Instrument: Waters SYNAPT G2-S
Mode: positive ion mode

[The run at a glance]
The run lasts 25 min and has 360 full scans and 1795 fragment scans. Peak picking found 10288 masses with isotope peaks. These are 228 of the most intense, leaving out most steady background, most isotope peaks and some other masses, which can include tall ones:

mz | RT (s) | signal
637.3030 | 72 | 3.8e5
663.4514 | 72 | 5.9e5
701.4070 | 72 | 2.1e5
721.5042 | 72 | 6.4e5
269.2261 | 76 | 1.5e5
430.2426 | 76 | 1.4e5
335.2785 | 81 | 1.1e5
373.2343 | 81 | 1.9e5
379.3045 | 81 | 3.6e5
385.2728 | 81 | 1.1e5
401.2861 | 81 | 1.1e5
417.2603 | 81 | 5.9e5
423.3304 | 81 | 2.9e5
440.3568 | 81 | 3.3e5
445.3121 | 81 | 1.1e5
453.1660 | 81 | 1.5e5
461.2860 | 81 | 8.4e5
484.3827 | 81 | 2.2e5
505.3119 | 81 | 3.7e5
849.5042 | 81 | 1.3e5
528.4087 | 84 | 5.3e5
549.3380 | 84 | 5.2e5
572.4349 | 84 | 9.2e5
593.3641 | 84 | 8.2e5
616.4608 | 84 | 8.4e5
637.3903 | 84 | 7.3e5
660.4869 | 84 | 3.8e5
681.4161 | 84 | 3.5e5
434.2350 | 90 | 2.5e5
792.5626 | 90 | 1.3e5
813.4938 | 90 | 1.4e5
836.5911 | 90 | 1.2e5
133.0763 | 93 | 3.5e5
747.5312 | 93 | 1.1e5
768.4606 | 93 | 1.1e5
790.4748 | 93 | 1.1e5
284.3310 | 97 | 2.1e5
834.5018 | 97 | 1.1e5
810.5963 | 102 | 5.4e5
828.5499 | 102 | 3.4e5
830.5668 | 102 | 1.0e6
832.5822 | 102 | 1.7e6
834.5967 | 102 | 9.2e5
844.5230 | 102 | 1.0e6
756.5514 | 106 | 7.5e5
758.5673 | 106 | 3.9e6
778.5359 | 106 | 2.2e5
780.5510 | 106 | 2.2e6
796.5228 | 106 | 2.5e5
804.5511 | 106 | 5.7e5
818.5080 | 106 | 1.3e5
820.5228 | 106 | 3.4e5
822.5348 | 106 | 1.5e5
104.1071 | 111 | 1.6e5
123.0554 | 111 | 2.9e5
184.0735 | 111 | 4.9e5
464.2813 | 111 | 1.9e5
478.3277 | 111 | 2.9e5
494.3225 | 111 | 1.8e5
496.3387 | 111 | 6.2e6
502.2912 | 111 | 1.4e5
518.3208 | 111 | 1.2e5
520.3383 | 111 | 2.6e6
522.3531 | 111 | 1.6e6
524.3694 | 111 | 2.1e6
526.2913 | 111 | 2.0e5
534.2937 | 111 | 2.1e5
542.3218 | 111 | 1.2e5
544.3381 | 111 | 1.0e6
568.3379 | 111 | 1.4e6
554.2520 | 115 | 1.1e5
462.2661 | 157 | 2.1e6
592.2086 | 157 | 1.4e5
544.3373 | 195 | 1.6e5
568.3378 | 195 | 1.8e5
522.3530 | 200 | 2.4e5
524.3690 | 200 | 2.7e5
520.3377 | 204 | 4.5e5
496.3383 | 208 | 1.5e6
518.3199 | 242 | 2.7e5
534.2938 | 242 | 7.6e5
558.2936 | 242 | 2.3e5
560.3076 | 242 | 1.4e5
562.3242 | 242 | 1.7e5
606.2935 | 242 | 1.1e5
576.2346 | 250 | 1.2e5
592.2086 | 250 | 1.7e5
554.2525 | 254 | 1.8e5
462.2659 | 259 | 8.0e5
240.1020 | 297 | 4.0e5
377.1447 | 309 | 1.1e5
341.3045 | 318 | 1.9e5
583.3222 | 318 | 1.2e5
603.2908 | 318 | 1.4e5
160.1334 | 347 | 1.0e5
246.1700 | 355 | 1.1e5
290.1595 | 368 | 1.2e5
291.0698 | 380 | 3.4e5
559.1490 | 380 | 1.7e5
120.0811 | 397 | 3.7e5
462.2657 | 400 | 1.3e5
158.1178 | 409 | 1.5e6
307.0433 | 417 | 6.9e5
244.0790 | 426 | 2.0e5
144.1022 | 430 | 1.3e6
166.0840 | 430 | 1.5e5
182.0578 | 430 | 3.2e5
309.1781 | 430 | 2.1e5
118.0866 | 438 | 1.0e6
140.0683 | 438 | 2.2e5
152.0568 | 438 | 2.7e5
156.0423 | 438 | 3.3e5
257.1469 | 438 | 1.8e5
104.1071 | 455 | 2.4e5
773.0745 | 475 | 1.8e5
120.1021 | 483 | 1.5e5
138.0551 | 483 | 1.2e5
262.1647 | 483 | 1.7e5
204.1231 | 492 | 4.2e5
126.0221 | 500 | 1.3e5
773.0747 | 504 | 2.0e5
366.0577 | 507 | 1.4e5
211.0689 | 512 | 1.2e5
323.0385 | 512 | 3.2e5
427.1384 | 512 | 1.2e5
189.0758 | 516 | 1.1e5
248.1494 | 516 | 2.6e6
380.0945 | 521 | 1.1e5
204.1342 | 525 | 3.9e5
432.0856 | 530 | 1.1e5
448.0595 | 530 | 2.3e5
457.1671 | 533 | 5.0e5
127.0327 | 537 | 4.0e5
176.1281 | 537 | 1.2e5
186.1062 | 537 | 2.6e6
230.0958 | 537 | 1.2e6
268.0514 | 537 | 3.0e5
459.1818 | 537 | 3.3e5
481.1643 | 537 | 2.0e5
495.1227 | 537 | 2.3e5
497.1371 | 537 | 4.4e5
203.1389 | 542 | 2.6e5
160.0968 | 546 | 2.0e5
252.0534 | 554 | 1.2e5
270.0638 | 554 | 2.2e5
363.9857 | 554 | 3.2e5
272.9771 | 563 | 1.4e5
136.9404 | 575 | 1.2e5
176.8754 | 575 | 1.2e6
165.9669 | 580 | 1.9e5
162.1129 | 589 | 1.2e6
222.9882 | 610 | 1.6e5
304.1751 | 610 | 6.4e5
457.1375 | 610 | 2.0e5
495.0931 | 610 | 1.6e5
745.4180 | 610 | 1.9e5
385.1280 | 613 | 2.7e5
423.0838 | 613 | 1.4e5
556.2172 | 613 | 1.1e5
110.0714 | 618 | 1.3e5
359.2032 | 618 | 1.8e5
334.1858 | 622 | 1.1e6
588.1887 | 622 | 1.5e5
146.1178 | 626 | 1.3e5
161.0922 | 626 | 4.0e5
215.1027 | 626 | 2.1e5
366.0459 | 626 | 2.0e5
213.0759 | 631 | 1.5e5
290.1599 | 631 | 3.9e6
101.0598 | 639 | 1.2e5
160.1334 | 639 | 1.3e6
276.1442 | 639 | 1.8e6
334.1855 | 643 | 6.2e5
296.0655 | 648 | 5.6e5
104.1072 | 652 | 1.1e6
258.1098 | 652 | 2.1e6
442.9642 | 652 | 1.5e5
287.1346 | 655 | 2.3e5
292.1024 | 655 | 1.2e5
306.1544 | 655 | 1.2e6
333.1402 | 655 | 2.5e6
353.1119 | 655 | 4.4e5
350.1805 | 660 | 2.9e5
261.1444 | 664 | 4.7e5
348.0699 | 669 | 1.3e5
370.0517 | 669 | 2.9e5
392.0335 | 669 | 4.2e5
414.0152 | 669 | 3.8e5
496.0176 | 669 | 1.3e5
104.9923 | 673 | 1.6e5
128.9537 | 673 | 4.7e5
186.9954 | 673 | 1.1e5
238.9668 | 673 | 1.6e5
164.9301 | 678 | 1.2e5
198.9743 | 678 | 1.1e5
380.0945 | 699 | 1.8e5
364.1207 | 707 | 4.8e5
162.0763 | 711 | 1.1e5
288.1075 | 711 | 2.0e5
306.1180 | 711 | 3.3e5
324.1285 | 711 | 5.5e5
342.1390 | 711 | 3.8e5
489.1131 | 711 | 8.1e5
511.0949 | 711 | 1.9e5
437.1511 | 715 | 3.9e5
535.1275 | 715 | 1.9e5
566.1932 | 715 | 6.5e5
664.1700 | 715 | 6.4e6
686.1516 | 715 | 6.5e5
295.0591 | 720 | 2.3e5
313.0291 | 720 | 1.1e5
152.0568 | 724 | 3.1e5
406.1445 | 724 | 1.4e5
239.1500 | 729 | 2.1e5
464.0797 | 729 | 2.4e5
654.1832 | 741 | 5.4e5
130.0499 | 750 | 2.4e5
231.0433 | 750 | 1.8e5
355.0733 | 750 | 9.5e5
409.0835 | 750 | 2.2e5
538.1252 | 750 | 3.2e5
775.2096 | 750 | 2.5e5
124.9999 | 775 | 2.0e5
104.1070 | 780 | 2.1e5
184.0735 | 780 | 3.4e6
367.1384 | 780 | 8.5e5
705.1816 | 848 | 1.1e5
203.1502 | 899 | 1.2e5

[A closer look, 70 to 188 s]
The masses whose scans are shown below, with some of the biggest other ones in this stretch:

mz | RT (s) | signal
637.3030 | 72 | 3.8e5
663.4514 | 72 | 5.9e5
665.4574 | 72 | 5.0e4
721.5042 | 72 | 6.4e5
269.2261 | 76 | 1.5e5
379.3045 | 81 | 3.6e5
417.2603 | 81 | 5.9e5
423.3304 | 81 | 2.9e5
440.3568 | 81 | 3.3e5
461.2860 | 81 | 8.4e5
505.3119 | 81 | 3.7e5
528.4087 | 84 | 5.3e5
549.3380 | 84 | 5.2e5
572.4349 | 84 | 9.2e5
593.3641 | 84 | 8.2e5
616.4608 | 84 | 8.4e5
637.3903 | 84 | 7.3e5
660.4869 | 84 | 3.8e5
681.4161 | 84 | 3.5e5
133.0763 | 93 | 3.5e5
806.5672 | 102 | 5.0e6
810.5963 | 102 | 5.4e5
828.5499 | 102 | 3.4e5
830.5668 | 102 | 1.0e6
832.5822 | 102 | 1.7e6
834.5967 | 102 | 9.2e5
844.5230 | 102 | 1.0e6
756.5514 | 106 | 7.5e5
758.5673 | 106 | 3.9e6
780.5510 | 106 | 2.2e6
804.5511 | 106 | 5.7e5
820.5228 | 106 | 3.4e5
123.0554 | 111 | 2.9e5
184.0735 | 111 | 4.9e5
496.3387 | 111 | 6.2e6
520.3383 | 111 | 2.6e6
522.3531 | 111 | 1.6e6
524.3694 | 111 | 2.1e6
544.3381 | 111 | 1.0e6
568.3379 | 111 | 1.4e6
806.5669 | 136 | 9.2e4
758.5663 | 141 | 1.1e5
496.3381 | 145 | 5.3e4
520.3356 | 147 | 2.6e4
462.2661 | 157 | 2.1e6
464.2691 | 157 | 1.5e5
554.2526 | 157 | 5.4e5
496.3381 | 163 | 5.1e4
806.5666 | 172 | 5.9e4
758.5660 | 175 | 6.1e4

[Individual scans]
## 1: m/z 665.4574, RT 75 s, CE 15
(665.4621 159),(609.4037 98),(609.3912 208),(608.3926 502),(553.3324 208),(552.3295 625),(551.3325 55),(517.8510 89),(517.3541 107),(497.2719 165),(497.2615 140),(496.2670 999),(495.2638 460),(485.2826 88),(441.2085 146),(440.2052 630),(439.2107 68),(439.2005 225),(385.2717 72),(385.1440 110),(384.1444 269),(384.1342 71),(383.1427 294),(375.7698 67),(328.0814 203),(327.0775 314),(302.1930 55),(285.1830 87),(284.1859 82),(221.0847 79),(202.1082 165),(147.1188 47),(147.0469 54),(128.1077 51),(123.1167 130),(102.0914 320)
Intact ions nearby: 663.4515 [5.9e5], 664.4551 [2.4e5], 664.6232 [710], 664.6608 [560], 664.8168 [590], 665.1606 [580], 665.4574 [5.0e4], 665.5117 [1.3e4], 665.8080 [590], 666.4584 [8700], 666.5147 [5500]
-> Ion formula probably C42H64O4P+. What was isolated is the M+2 isotope of that ion.

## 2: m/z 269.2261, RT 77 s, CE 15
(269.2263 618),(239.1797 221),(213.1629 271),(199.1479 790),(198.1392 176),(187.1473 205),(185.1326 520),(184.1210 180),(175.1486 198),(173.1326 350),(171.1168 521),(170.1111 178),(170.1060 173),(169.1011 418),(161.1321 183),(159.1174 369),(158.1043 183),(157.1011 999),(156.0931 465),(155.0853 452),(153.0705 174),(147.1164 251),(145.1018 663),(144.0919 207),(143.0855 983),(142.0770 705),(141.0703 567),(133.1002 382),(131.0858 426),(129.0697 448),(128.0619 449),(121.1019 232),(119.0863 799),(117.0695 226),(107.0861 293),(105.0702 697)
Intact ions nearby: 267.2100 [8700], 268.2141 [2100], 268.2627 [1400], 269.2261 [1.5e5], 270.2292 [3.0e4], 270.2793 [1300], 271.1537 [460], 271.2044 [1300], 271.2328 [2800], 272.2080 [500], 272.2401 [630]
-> The ion is C20H29+. (p = 0.95)

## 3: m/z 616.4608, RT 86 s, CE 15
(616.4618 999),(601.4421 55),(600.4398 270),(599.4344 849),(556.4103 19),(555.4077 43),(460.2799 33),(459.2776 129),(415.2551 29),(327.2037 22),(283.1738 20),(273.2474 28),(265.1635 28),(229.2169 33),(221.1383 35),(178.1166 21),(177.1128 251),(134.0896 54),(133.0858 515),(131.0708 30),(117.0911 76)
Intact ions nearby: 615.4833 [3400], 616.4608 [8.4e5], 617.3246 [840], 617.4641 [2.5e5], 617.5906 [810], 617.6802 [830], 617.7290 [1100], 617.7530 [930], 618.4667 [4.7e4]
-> Likely formula C30H62O11 ([M+NH4]+, ion C30H66NO11+). (p = 0.98). Likely class: Organooxygen compounds.
Ranked candidates for C30H62O11 [M+NH4]+: CCCCCCCCCCOCCOCCOCCOCCOCCOCCOCCOCCOCCOCCO: 0.53; something else: 0.47

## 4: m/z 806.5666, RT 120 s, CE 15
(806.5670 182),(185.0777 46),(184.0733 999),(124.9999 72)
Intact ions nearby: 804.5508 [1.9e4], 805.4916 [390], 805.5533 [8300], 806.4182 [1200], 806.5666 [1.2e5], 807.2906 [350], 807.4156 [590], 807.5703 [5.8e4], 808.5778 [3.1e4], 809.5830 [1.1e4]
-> Likely formula C46H80NO8P ([M+H]+, ion C46H81NO8P+). (p = 0.94) Likely class: Glycerophospholipids.

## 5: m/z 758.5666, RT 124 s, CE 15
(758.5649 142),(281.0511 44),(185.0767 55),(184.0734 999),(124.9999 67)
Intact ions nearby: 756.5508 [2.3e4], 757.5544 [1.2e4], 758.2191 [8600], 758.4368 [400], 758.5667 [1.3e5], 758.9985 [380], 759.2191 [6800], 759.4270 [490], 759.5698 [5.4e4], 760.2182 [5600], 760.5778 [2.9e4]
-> Fragment formulas: 184.0734 C5H15NO4P+, 124.9999 C2H6O4P+. PC 34:2, C42H80NO8P, [M+H]+; phosphatidylcholine by its class-specific fragments.

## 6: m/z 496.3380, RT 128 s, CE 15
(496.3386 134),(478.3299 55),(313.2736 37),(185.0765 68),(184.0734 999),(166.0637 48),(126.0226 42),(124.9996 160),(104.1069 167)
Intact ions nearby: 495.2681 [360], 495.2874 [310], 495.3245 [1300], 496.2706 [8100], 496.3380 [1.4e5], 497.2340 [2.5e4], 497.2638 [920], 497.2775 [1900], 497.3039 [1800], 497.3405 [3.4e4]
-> Fragments are those of a lysophosphatidylcholine. Mass fits LPC 16:0, C24H50NO7P, as [M+H]+.

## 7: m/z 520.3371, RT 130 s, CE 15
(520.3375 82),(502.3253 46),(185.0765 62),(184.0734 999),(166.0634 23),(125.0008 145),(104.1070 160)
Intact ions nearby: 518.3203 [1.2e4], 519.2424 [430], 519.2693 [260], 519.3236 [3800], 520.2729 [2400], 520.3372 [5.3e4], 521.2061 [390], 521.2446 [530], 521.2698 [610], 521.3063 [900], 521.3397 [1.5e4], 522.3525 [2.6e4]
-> Assigned ions: 184.0734 C5H15NO4P+, 125.0008 C2H6O4P+, 104.1070 C5H14NO+. Level 3: LPC 18:2 | C26H50NO7P | [M+H]+.

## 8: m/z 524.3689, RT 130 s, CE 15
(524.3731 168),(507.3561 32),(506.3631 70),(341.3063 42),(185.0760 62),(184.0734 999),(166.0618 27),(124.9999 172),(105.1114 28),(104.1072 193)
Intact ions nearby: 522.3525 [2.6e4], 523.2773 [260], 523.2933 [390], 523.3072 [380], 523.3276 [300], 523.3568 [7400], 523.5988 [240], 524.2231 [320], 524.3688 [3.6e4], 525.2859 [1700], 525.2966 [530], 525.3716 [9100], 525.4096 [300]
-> LPC 18:0, C26H54NO7P, [M+H]+; lysophosphatidylcholine by its class-specific fragments.

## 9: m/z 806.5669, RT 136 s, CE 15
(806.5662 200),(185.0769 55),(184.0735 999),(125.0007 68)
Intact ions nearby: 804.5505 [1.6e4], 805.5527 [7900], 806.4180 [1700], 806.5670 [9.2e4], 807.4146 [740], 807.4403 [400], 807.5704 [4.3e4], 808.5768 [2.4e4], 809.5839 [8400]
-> Likely formula C46H80NO8P ([M+H]+, ion C46H81NO8P+). (p = 0.94) Likely class: Glycerophospholipids.

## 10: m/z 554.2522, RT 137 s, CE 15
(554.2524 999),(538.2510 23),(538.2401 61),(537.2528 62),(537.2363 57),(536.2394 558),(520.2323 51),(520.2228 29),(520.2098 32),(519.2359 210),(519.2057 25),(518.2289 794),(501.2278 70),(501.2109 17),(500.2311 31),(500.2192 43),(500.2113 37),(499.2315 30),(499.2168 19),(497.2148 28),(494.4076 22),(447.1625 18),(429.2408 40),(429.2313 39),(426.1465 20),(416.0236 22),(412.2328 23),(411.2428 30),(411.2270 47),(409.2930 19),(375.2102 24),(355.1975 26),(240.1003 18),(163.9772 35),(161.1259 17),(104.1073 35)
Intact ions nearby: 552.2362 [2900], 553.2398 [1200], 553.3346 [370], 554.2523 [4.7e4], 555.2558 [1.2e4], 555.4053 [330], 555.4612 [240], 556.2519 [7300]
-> C27H33FN7O5+ fits the precursor's mass; [M+H]+ of C27H32FN7O5. Structure not assigned.

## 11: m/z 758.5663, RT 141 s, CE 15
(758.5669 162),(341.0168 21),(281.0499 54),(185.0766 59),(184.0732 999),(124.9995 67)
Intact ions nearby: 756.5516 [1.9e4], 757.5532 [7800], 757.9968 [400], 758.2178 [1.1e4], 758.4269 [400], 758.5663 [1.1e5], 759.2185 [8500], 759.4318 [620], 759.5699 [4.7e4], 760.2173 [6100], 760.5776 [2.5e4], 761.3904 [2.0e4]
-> PC 34:2, C42H80NO8P, [M+H]+; phosphatidylcholine by its class-specific fragments.

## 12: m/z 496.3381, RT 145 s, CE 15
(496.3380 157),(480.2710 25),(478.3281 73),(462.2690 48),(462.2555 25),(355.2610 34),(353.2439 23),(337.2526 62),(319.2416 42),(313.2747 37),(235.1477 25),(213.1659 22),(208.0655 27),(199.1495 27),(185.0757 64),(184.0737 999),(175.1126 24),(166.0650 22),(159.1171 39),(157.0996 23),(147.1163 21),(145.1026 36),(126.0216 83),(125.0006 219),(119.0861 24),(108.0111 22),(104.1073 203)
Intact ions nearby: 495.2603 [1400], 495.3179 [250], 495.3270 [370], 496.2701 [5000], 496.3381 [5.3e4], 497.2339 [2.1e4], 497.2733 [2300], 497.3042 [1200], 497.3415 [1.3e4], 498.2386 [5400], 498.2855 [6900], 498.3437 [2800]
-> Level 3: LPC 16:0 | C24H50NO7P | [M+H]+.

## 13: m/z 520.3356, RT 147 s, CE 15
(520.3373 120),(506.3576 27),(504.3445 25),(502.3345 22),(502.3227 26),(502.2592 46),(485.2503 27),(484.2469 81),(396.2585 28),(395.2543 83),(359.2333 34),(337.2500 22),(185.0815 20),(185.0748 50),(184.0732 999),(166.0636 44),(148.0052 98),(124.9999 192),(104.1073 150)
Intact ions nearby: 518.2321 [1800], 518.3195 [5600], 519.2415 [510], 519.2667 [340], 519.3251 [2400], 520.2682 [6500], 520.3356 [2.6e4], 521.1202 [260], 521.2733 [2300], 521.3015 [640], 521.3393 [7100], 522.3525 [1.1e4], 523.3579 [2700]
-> Assigned ions: 184.0732 C5H15NO4P+, 124.9999 C2H6O4P+, 104.1073 C5H14NO+. Fragments are those of a lysophosphatidylcholine. Mass fits LPC 18:2, C26H50NO7P, as [M+H]+.

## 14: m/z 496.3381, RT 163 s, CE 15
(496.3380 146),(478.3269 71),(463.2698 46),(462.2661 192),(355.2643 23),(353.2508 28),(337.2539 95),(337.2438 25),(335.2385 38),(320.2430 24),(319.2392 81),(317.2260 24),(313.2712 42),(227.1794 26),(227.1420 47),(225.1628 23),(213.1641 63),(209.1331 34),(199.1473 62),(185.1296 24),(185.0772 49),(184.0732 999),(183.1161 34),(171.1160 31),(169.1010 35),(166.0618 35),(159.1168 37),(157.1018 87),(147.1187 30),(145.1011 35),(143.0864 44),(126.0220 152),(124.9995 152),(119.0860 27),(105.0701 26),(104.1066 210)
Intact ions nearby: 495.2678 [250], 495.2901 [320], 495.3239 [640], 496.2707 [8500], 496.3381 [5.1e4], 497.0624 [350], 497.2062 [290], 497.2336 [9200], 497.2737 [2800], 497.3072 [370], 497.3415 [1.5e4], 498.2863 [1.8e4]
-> Assigned product ions: 184.0732 C5H15NO4P+, 157.1018 C12H13+, 124.9995 C2H6O4P+, 104.1066 C5H14NO+. Lipid: LPC 16:0 (C24H50NO7P, [M+H]+).

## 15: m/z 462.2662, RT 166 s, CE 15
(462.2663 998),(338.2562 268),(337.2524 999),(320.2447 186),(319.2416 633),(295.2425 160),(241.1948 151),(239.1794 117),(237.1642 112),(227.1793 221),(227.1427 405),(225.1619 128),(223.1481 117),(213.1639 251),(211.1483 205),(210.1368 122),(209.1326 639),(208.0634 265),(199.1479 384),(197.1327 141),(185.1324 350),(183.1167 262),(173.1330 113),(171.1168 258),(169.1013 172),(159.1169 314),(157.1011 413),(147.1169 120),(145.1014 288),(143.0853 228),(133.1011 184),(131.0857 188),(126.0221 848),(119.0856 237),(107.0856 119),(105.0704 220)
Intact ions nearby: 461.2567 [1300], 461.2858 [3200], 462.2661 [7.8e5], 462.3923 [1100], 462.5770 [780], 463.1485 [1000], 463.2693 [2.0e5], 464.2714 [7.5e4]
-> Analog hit: Taurodeoxycholic acid | CC(CCC(=O)NCCS(=O)(=O)O)C1CCC2C3CCC4CC(O)CCC4(C)C3CC(O)C12C | [M+H-2H2O]+ | delta -2.0157 | -H2. 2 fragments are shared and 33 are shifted. Ion formula C26H40NO4S+. The scaffold is a hypothesis.

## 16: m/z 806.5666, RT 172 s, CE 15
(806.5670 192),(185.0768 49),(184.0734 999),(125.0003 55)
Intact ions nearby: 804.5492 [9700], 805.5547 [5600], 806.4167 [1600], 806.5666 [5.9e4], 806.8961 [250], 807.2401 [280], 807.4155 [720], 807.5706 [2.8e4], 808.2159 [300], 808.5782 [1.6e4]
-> Likely formula C46H80NO8P ([M+H]+, ion C46H81NO8P+). (p = 0.94) Likely class: Glycerophospholipids.

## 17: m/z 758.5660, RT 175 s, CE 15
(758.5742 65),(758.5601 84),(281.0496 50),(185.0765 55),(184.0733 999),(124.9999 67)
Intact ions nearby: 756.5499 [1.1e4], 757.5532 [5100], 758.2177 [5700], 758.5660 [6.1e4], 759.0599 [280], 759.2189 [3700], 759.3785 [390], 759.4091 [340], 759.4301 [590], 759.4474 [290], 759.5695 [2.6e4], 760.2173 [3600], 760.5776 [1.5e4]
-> [M+H]+ of PC 34:2, C42H80NO8P (rule-based lipid annotation).

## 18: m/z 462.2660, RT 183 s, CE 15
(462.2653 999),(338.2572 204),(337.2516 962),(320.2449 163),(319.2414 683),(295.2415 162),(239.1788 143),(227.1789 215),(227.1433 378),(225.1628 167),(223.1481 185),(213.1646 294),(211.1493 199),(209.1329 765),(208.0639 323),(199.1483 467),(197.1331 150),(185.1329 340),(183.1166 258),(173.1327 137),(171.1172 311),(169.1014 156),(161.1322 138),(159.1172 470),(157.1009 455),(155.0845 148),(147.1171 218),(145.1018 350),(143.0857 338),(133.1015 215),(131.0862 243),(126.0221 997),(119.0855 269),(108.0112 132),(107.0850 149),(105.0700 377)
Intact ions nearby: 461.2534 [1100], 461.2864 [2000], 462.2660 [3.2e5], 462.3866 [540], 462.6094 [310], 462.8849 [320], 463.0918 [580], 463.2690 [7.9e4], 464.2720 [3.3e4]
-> Peaks explained: 337.2516 C24H33O+, 126.0221 C2H8NO3S+. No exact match. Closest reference: Taurodeoxycholic acid, CC(CCC(=O)NCCS(=O)(=O)O)C1CCC2C3CCC4CC(O)CCC4(C)C3CC(O)C12C ([M+H-2H2O]+ 464.2829), shifted by -2.0157 (-H2). 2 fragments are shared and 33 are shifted. Ion formula C26H40NO4S+. The link is tentative.

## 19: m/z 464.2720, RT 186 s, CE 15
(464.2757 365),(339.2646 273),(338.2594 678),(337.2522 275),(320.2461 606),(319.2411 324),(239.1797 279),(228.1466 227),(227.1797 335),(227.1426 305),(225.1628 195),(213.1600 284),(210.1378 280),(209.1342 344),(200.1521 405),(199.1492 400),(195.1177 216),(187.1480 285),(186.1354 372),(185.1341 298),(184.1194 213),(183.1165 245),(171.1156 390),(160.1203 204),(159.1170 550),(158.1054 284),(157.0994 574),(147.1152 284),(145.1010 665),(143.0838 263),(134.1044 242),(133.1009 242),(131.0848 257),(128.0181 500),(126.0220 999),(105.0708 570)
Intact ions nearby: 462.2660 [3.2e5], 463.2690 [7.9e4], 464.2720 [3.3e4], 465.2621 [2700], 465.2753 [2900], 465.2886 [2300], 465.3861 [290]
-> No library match. Formula: undetermined. Fragments with one fitting formula: 159.1170 C12H15+, 145.1010 C11H13+, 133.1009 C10H13+, 105.0708 C8H9+.

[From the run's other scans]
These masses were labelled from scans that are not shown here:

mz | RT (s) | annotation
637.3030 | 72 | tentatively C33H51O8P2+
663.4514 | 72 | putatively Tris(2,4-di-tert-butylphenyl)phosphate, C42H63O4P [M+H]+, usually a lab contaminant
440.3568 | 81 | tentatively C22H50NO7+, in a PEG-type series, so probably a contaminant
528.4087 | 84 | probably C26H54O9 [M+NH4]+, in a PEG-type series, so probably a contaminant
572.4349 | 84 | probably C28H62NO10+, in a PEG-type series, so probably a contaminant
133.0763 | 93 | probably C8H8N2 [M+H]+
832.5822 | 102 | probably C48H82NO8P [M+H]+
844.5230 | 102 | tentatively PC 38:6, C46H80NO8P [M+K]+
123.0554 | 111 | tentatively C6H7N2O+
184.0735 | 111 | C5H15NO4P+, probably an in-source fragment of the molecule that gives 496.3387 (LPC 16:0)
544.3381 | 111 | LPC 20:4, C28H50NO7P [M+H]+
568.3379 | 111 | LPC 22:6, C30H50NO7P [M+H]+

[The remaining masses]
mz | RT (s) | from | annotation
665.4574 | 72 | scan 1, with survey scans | probably an isotope peak of 663.4514
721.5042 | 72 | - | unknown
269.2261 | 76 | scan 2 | C20H29+
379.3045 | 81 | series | probably an ethoxylated polymer, in a series 44.026 Da apart in neutral mass
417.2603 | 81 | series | probably an ethoxylated polymer, in a series 44.026 Da apart in neutral mass
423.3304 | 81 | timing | probably [M+H]+ of the molecule that gives 440.3568 (tentatively C22H46O7), in a PEG-type series, so probably a contaminant
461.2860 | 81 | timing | probably [M+K]+ of the molecule that gives 440.3568 (tentatively C22H46O7), in a PEG-type series, so probably a contaminant
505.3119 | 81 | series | probably an ethoxylated polymer, in a series 44.026 Da apart in neutral mass
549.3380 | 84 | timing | probably [M+K]+ of the molecule that gives 528.4087 (C26H54O9), in a PEG-type series, so probably a contaminant
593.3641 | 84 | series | probably an ethoxylated polymer, in a series 44.026 Da apart in neutral mass
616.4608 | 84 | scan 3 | probably C30H62O11 [M+NH4]+, in a PEG-type series, so probably a contaminant
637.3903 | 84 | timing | probably [M+K]+ of the molecule that gives 616.4608 (C30H62O11), in a PEG-type series, so probably a contaminant
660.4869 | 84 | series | probably an ethoxylated polymer, in a series 44.026 Da apart in neutral mass
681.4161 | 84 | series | probably an ethoxylated polymer, in a series 44.026 Da apart in neutral mass
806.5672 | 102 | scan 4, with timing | probably [M+H]+ of the molecule that gives 844.5230 (tentatively PC 38:6)
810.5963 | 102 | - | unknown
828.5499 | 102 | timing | probably [M+Na]+ of the molecule that gives 844.5230 (tentatively PC 38:6)
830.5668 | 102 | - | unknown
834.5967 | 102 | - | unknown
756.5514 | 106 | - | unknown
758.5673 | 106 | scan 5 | PC 34:2, C42H80NO8P [M+H]+
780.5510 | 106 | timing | probably [M+Na]+ of the molecule that gives 758.5673 (PC 34:2)
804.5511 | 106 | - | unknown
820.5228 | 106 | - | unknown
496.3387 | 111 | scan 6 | LPC 16:0, C24H50NO7P [M+H]+
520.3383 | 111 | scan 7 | LPC 18:2, C26H50NO7P [M+H]+
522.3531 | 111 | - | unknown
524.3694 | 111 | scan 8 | LPC 18:0, C26H54NO7P [M+H]+
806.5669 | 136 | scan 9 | probably C46H80NO8P [M+H]+
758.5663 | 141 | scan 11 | PC 34:2, C42H80NO8P [M+H]+
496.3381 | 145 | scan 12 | LPC 16:0, C24H50NO7P [M+H]+
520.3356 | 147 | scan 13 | LPC 18:2, C26H50NO7P [M+H]+
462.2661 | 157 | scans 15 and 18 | C26H40NO4S+
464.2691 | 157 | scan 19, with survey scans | probably an isotope peak of 462.2661
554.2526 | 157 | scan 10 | probably C27H32FN7O5 [M+H]+
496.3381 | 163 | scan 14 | LPC 16:0, C24H50NO7P [M+H]+
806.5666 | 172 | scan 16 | probably C46H80NO8P [M+H]+
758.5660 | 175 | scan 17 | PC 34:2, C42H80NO8P [M+H]+

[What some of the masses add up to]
- At 81 s, 3 masses probably come from one molecule, C22H46O7, in a PEG-type series, so probably a contaminant: 440.3568 [M+NH4]+, 423.3304 [M+H]+ and 461.2860 [M+K]+.
- At 84 s, 2 masses probably come from one molecule, C30H62O11, in a PEG-type series, so probably a contaminant: 616.4608 [M+NH4]+ and 637.3903 [M+K]+.
- At 84 s, 2 masses probably come from one molecule, C26H54O9, in a PEG-type series, so probably a contaminant: 528.4087 [M+NH4]+ and 549.3380 [M+K]+.
- At 102 s, 3 masses probably come from one molecule, tentatively PC 38:6 (C46H80NO8P): 844.5230 [M+K]+, 806.5672 [M+H]+ and 828.5499 [M+Na]+.
- At 106 s, 2 masses probably come from one molecule, PC 34:2 (C42H80NO8P): 758.5673 [M+H]+ and 780.5510 [M+Na]+.
- At 111 s, 2 masses probably come from one molecule, LPC 16:0 (C24H50NO7P): 496.3387 [M+H]+ and 184.0735 fragment.